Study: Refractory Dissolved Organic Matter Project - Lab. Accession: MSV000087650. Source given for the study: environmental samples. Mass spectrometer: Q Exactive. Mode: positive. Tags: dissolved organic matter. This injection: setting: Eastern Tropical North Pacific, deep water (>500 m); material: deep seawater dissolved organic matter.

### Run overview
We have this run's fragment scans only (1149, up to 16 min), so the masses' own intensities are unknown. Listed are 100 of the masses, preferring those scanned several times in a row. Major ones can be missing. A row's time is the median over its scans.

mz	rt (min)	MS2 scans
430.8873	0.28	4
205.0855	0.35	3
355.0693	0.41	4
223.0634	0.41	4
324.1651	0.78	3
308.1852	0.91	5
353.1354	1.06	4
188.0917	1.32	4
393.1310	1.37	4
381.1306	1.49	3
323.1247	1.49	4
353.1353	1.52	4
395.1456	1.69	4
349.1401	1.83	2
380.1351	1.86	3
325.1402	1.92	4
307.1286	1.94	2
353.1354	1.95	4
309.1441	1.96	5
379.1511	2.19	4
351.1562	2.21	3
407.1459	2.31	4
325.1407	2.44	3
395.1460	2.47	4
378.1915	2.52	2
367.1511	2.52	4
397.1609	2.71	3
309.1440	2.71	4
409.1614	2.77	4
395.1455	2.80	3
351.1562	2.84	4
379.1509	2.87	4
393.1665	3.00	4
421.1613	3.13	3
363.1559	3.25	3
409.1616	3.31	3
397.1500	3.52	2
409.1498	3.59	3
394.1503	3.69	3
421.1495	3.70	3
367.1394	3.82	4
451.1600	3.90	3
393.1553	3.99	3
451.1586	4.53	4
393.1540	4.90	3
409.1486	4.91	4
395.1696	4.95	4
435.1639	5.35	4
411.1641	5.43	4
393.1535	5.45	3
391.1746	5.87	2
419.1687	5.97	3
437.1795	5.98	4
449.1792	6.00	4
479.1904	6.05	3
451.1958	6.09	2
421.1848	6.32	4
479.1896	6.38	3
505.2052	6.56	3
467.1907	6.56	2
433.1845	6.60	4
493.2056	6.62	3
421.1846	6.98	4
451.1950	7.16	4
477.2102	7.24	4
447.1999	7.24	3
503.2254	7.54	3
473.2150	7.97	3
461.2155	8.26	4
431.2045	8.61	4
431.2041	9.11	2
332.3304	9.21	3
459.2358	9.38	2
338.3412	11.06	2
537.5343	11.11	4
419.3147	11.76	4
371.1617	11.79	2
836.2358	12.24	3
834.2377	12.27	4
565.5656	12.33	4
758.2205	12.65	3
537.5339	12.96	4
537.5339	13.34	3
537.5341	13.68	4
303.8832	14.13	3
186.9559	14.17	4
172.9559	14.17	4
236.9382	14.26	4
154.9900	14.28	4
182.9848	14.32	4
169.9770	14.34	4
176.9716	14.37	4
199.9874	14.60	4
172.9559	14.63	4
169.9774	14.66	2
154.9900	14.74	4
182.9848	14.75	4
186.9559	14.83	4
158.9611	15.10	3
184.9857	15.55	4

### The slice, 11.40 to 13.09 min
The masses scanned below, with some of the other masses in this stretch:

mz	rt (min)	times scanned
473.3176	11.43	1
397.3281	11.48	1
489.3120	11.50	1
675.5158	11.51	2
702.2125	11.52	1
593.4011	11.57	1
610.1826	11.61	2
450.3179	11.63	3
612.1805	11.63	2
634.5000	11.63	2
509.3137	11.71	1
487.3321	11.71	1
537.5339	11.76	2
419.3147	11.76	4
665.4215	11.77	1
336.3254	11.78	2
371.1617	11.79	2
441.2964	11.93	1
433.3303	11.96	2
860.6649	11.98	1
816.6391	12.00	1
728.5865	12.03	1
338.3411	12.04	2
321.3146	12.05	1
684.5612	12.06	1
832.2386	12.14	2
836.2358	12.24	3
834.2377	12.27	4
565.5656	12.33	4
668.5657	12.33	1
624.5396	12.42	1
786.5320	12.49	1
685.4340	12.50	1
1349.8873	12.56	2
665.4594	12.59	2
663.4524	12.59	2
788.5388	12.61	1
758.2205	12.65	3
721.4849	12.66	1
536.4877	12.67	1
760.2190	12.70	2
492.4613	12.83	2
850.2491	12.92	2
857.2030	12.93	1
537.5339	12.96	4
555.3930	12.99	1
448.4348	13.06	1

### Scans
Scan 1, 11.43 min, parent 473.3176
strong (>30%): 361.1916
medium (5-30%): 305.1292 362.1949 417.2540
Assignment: Best ion formula, uncertain: C29H46O3P+. Class: Benzene and substituted derivatives.
Peak assignments:
- 305.1292: C17H22O3P+
- 361.1916: C21H30O3P+
- 417.2540: C25H38O3P+

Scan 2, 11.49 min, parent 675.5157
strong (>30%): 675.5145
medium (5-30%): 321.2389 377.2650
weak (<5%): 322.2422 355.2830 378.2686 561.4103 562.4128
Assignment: Best ion formula, uncertain: C39H72NaO7+.
Peak assignments:
- 321.2389: C18H34NaO3+
- 377.2650: C21H38NaO4+
- 561.4103: C32H58NaO6+
- 675.5145: precursor

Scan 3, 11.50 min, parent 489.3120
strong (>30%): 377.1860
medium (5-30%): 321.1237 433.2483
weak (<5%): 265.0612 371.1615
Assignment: C29H46O4P+; most likely C29H45O4P as [M+H]+. No structure assigned.
Possible structures for C29H45O4P [M+H]+ (probability):
- bis(2,4-ditert-butylphenyl) methyl phosphate, COP(=O)(Oc1ccc(C(C)(C)C)cc1C(C)(C)C)Oc1ccc(C(C)(C)C)cc1C(C)(C)C: 37%
- something else: 63%
Peak assignments:
- 321.1237: C17H22O4P+
- 377.1860: C21H30O4P+
- 433.2483: C25H38O4P+

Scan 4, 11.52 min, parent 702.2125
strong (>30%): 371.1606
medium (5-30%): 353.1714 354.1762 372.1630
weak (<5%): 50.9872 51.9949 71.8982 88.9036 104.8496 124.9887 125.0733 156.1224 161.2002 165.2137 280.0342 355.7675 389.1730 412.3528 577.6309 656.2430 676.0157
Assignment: Reads as siloxane background ion. This scan alone may not settle the call.

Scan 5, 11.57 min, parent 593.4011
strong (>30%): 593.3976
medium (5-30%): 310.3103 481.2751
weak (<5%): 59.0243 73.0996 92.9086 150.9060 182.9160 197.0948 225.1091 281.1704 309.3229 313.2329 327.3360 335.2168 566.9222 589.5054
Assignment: Best ion formula, uncertain: C32H58NaO8+.
Possible structures for C32H58O8 [M+Na]+ (probability):
- CCCCC(CC)COC(=O)CCCCC(=O)OCCCCOC(=O)CCCCC(=O)OCC(CC)CCCC (in silico): 7%
- bis(1-octoxy-1-oxopropan-2-yl) decanedioate, CCCCCCCCOC(=O)C(C)OC(=O)CCCCCCCCC(=O)OC(C)C(=O)OCCCCCCCC: 5%
- something else: 88%
Peak assignments:
- 197.0948: C14H13O+
- 225.1091: C10H18NaO4+
- 281.1704: C14H26NaO4+
- 313.2329: C16H34NaO4+
- 335.2168: C18H32NaO4+
- 481.2751: C24H42NaO8+
- 593.3976: precursor

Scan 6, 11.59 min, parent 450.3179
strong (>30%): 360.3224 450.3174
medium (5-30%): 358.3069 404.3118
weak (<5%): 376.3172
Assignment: Candidate ion formulas, none certain: C24H45NNaO5+, score 0.14.

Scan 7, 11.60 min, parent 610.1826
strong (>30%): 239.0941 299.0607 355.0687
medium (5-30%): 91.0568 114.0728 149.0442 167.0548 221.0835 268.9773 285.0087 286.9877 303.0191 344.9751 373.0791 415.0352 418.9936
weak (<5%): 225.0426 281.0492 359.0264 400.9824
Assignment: Reads as siloxane background ion.

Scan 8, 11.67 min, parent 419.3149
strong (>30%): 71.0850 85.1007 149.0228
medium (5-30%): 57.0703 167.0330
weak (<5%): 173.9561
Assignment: Candidate ion formulas, none certain: C26H43O4+, score 0.85. Top candidate: [M+H]+ of C26H42O4. Assuming C26H43O4+: assigned ions: 167.0330 C8H7O4+, 149.0228 C8H5O3+, 85.1007 C6H13+, 71.0850 C5H11+, 57.0703 C4H9+.

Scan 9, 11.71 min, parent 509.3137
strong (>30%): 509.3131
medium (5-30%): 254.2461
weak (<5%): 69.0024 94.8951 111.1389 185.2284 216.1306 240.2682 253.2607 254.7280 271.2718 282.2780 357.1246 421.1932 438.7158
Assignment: Best ion formula, uncertain: C30H47NaO3P+. This ion alone may not settle the call.

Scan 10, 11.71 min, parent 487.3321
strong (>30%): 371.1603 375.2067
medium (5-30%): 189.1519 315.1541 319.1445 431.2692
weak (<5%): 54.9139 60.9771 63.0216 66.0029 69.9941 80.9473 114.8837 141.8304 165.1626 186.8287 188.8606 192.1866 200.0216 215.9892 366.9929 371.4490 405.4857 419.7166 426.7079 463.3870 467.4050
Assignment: C30H48O3P+; most likely C30H47O3P as [M+H]+. No structure assigned.
Possible structures for C30H47O3P [M+H]+ (probability):
- bis(2,4-ditert-butylphenyl) ethyl phosphite, CCOP(Oc1ccc(C(C)(C)C)cc1C(C)(C)C)Oc1ccc(C(C)(C)C)cc1C(C)(C)C: 29%
- something else: 71%
Peak assignments:
- 319.1445: C18H24O3P+
- 375.2067: C22H32O3P+
- 431.2692: C26H40O3P+

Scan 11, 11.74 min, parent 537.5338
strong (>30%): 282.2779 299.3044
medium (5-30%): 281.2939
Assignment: Likely N-[2-(hexadecanoylamino)ethyl]hexadecanamide, CCCCCCCCCCCCCCCC(=O)NCCNC(=O)CCCCCCCCCCCCCCC or a close isomer (C34H68N2O2, [M+H]+). Class: Fatty Acyls.
Peak assignments:
- 281.2939: C18H37N2+
- 282.2779: C18H36NO+
- 299.3044: C18H39N2O+

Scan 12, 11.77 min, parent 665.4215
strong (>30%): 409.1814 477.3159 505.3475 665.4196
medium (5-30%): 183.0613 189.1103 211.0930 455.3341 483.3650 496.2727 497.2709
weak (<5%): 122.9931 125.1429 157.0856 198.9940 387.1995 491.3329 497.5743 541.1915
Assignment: C35H62NaO10+; most likely C35H62O10 as [M+Na]+. No structure assigned.
Peak assignments:
- 183.0613: C7H12NaO4+
- 189.1103: C9H17O4+
- 211.0930: C9H16NaO4+
- 387.1995: C19H31O8+
- 409.1814: C19H30NaO8+
- 477.3159: C26H46NaO6+
- 505.3475: C28H50NaO6+
- 665.4196: precursor

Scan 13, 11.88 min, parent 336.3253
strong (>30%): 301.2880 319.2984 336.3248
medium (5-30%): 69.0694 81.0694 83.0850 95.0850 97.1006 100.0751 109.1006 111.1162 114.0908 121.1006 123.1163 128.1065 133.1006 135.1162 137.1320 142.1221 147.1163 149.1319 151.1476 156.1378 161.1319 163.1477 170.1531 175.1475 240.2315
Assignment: Tentatively the lipid FA 22:2 amide (C22H41NO, [M+H]+).
Peak assignments:
- 69.0694: C5H9+
- 81.0694: C6H9+
- 83.0850: C6H11+
- 95.0850: C7H11+
- 97.1006: C7H13+
- 100.0751: C5H10NO+
- 109.1006: C8H13+
- 111.1162: C8H15+
- 114.0908: C6H12NO+
- 121.1006: C9H13+
- 123.1163: C9H15+
- 128.1065: C7H14NO+
- 133.1006: C10H13+
- 135.1162: C10H15+
- 137.1320: C10H17+
- 142.1221: C8H16NO+
- 147.1163: C11H15+
- 149.1319: C11H17+
- 151.1476: C11H19+
- 156.1378: C9H18NO+
- 161.1319: C12H17+
- 163.1477: C12H19+
- 170.1531: C10H20NO+
- 175.1475: C13H19+
- 240.2315: C15H30NO+
- 301.2880: C22H37+
- 319.2984: C22H39O+
- 336.3248: precursor

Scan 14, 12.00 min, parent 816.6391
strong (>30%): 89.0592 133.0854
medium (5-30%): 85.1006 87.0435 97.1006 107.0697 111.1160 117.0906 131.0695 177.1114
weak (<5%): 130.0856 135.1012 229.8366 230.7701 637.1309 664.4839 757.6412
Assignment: C42H90NO13+; most likely C42H86O13 as [M+NH4]+. No structure assigned.
Peak assignments:
- 85.1006: C6H13+
- 87.0435: C4H7O2+
- 89.0592: C4H9O2+
- 97.1006: C7H13+
- 107.0697: C4H11O3+
- 111.1160: C8H15+
- 117.0906: C6H13O2+
- 131.0695: C6H11O3+
- 133.0854: C6H13O3+
- 177.1114: C8H17O4+

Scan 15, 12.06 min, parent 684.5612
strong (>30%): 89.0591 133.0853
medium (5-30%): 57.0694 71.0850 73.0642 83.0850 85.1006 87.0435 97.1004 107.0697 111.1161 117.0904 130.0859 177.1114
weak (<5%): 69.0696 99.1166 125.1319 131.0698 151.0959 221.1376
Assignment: The ion is C36H78NO10+.
Peak assignments:
- 57.0694: C4H9+
- 71.0850: C5H11+
- 73.0642: C4H9O+
- 83.0850: C6H11+
- 85.1006: C6H13+
- 87.0435: C4H7O2+
- 97.1004: C7H13+
- 107.0697: C4H11O3+
- 111.1161: C8H15+
- 117.0904: C6H13O2+

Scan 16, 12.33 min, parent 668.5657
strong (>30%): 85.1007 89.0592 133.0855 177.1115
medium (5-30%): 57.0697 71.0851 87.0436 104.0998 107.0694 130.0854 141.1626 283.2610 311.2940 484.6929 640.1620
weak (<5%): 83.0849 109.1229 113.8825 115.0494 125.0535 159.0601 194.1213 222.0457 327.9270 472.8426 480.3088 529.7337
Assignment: C36H78NO9+; most likely C36H74O9 as [M+NH4]+. No structure assigned.
Possible structures for C36H74O9 [M+NH4]+ (probability):
- CCCCCCCCCCOCCOCCOCCOCCOCCOCCOCCOCCOCCCCCCCCCC: 26%
- CCCCCCCCCCCCCCCCCCCCOCCOCCOCCOCCOCCOCCOCCOCCO (in silico): 7%
- something else: 67%
Peak assignments:
- 57.0697: C4H9+
- 71.0851: C5H11+
- 83.0849: C6H11+
- 85.1007: C6H13+
- 87.0436: C4H7O2+
- 107.0694: C4H11O3+
- 141.1626: C10H21+
- 283.2610: C18H35O2+
- 311.2940: C20H39O2+

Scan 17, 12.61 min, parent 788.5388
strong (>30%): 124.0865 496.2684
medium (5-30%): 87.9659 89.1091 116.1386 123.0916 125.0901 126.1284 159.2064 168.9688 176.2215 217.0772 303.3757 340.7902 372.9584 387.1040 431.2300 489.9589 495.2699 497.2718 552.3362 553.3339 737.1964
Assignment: By mass alone: 124.0865 C6H10N3+, 123.0916 C7H11N2+.

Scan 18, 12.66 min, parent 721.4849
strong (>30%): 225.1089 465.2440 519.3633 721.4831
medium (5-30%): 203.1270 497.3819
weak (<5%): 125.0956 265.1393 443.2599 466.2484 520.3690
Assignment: C39H70NaO10+; most likely C39H70O10 as [M+Na]+. No structure assigned.
Possible structures for C39H70O10 [M+Na]+ (probability):
- CCCCCCCCCCCCCCCC(=O)OCC(COC(=O)CCCCCCCC(=O)OC)OC(=O)CCCCCCCC(=O)OC (in silico): 16%
- CCCCCCCCCCCCCCCC(=O)OC(COC(=O)CCCCCCCC(=O)OC)COC(=O)CCCCCCCC(=O)OC (in silico): 5%
- something else: 79%
Peak assignments:
- 125.0956: C8H13O+
- 203.1270: C10H19O4+
- 225.1089: C10H18NaO4+
- 465.2440: C23H38NaO8+
- 497.3819: C29H53O6+
- 519.3633: C29H52NaO6+
- 721.4831: precursor

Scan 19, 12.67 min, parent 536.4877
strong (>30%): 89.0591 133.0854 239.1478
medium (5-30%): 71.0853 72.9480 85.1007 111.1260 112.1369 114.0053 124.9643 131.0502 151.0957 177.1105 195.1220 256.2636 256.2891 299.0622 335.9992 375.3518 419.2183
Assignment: C30H66NO6+; most likely C30H62O6 as [M+NH4]+. No structure assigned.
Possible structures for C30H62O6 [M+NH4]+ (probability):
- CCCCCCCCCCOCCOCCOCCOCCOCCOCCCCCCCCCC: 25%
- CCCCCCCCCCCCCCCCCCCCOCCOCCOCCOCCOCCO (in silico): 10%
- something else: 65%
Peak assignments:
- 71.0853: C5H11+
- 85.1007: C6H13+
- 151.0957: C6H15O4+
- 195.1220: C8H19O5+
- 239.1478: C10H23O6+

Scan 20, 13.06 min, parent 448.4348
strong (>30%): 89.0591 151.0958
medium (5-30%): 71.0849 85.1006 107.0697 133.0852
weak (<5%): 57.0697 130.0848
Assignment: C26H58NO4+; most likely C26H54O4 as [M+NH4]+. No structure assigned.
Peak assignments:
- 71.0849: C5H11+
- 85.1006: C6H13+
- 107.0697: C4H11O3+
- 151.0958: C6H15O4+

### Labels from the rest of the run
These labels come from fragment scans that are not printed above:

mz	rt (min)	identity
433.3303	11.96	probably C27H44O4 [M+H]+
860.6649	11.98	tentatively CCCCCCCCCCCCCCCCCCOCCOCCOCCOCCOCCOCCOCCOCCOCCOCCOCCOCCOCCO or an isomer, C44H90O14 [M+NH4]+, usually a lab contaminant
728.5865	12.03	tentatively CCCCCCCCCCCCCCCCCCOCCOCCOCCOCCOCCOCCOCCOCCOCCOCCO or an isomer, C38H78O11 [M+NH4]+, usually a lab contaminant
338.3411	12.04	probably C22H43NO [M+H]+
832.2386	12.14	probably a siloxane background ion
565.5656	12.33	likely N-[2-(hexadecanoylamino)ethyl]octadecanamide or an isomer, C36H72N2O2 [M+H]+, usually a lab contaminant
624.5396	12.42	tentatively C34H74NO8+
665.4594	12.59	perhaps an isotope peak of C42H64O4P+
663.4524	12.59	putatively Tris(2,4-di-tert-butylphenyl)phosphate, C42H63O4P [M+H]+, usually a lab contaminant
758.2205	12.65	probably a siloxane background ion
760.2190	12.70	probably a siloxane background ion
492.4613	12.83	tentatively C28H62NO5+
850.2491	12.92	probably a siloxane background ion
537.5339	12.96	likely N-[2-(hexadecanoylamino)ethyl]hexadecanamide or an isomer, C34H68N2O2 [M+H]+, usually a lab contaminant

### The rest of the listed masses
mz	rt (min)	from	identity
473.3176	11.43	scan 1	tentatively C29H46O3P+
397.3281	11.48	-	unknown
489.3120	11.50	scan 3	probably C29H45O4P [M+H]+
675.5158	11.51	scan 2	tentatively C39H72NaO7+
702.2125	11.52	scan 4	probably a siloxane background ion
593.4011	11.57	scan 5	tentatively C32H58NaO8+
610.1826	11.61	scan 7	probably a siloxane background ion
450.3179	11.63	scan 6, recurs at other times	unknown (perhaps background, or a peak's tail)
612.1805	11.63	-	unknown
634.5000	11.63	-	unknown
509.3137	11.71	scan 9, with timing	probably [M+Na]+ of the molecule that gives 487.3321 (C30H47O3P)
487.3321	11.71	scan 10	probably C30H47O3P [M+H]+
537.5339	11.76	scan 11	likely N-[2-(hexadecanoylamino)ethyl]hexadecanamide or an isomer, C34H68N2O2 [M+H]+, usually a lab contaminant
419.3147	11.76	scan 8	unknown
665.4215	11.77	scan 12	probably C35H62O10 [M+Na]+
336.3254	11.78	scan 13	tentatively FA 22:2 amide, C22H41NO [M+H]+, usually a lab contaminant
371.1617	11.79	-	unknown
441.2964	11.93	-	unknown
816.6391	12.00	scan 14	probably C42H86O13 [M+NH4]+
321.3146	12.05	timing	probably [M+H-NH3]+ of the molecule that gives 338.3411 (C22H43NO)
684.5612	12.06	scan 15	C36H78NO10+
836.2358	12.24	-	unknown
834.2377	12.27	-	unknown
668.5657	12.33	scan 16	probably C36H74O9 [M+NH4]+
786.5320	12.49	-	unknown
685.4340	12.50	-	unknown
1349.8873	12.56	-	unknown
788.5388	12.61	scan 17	unknown
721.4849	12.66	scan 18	probably C39H70O10 [M+Na]+
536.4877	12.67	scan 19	probably C30H62O6 [M+NH4]+
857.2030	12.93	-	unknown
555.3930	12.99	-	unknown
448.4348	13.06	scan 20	probably C26H54O4 [M+NH4]+

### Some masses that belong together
- At 11.71 min, 2 masses probably come from one molecule, C30H47O3P: 487.3321 [M+H]+ and 509.3137 [M+Na]+.
- At 12.04 min, 2 masses probably come from one molecule, C22H43NO: 338.3411 [M+H]+ and 321.3146 [M+H-NH3]+.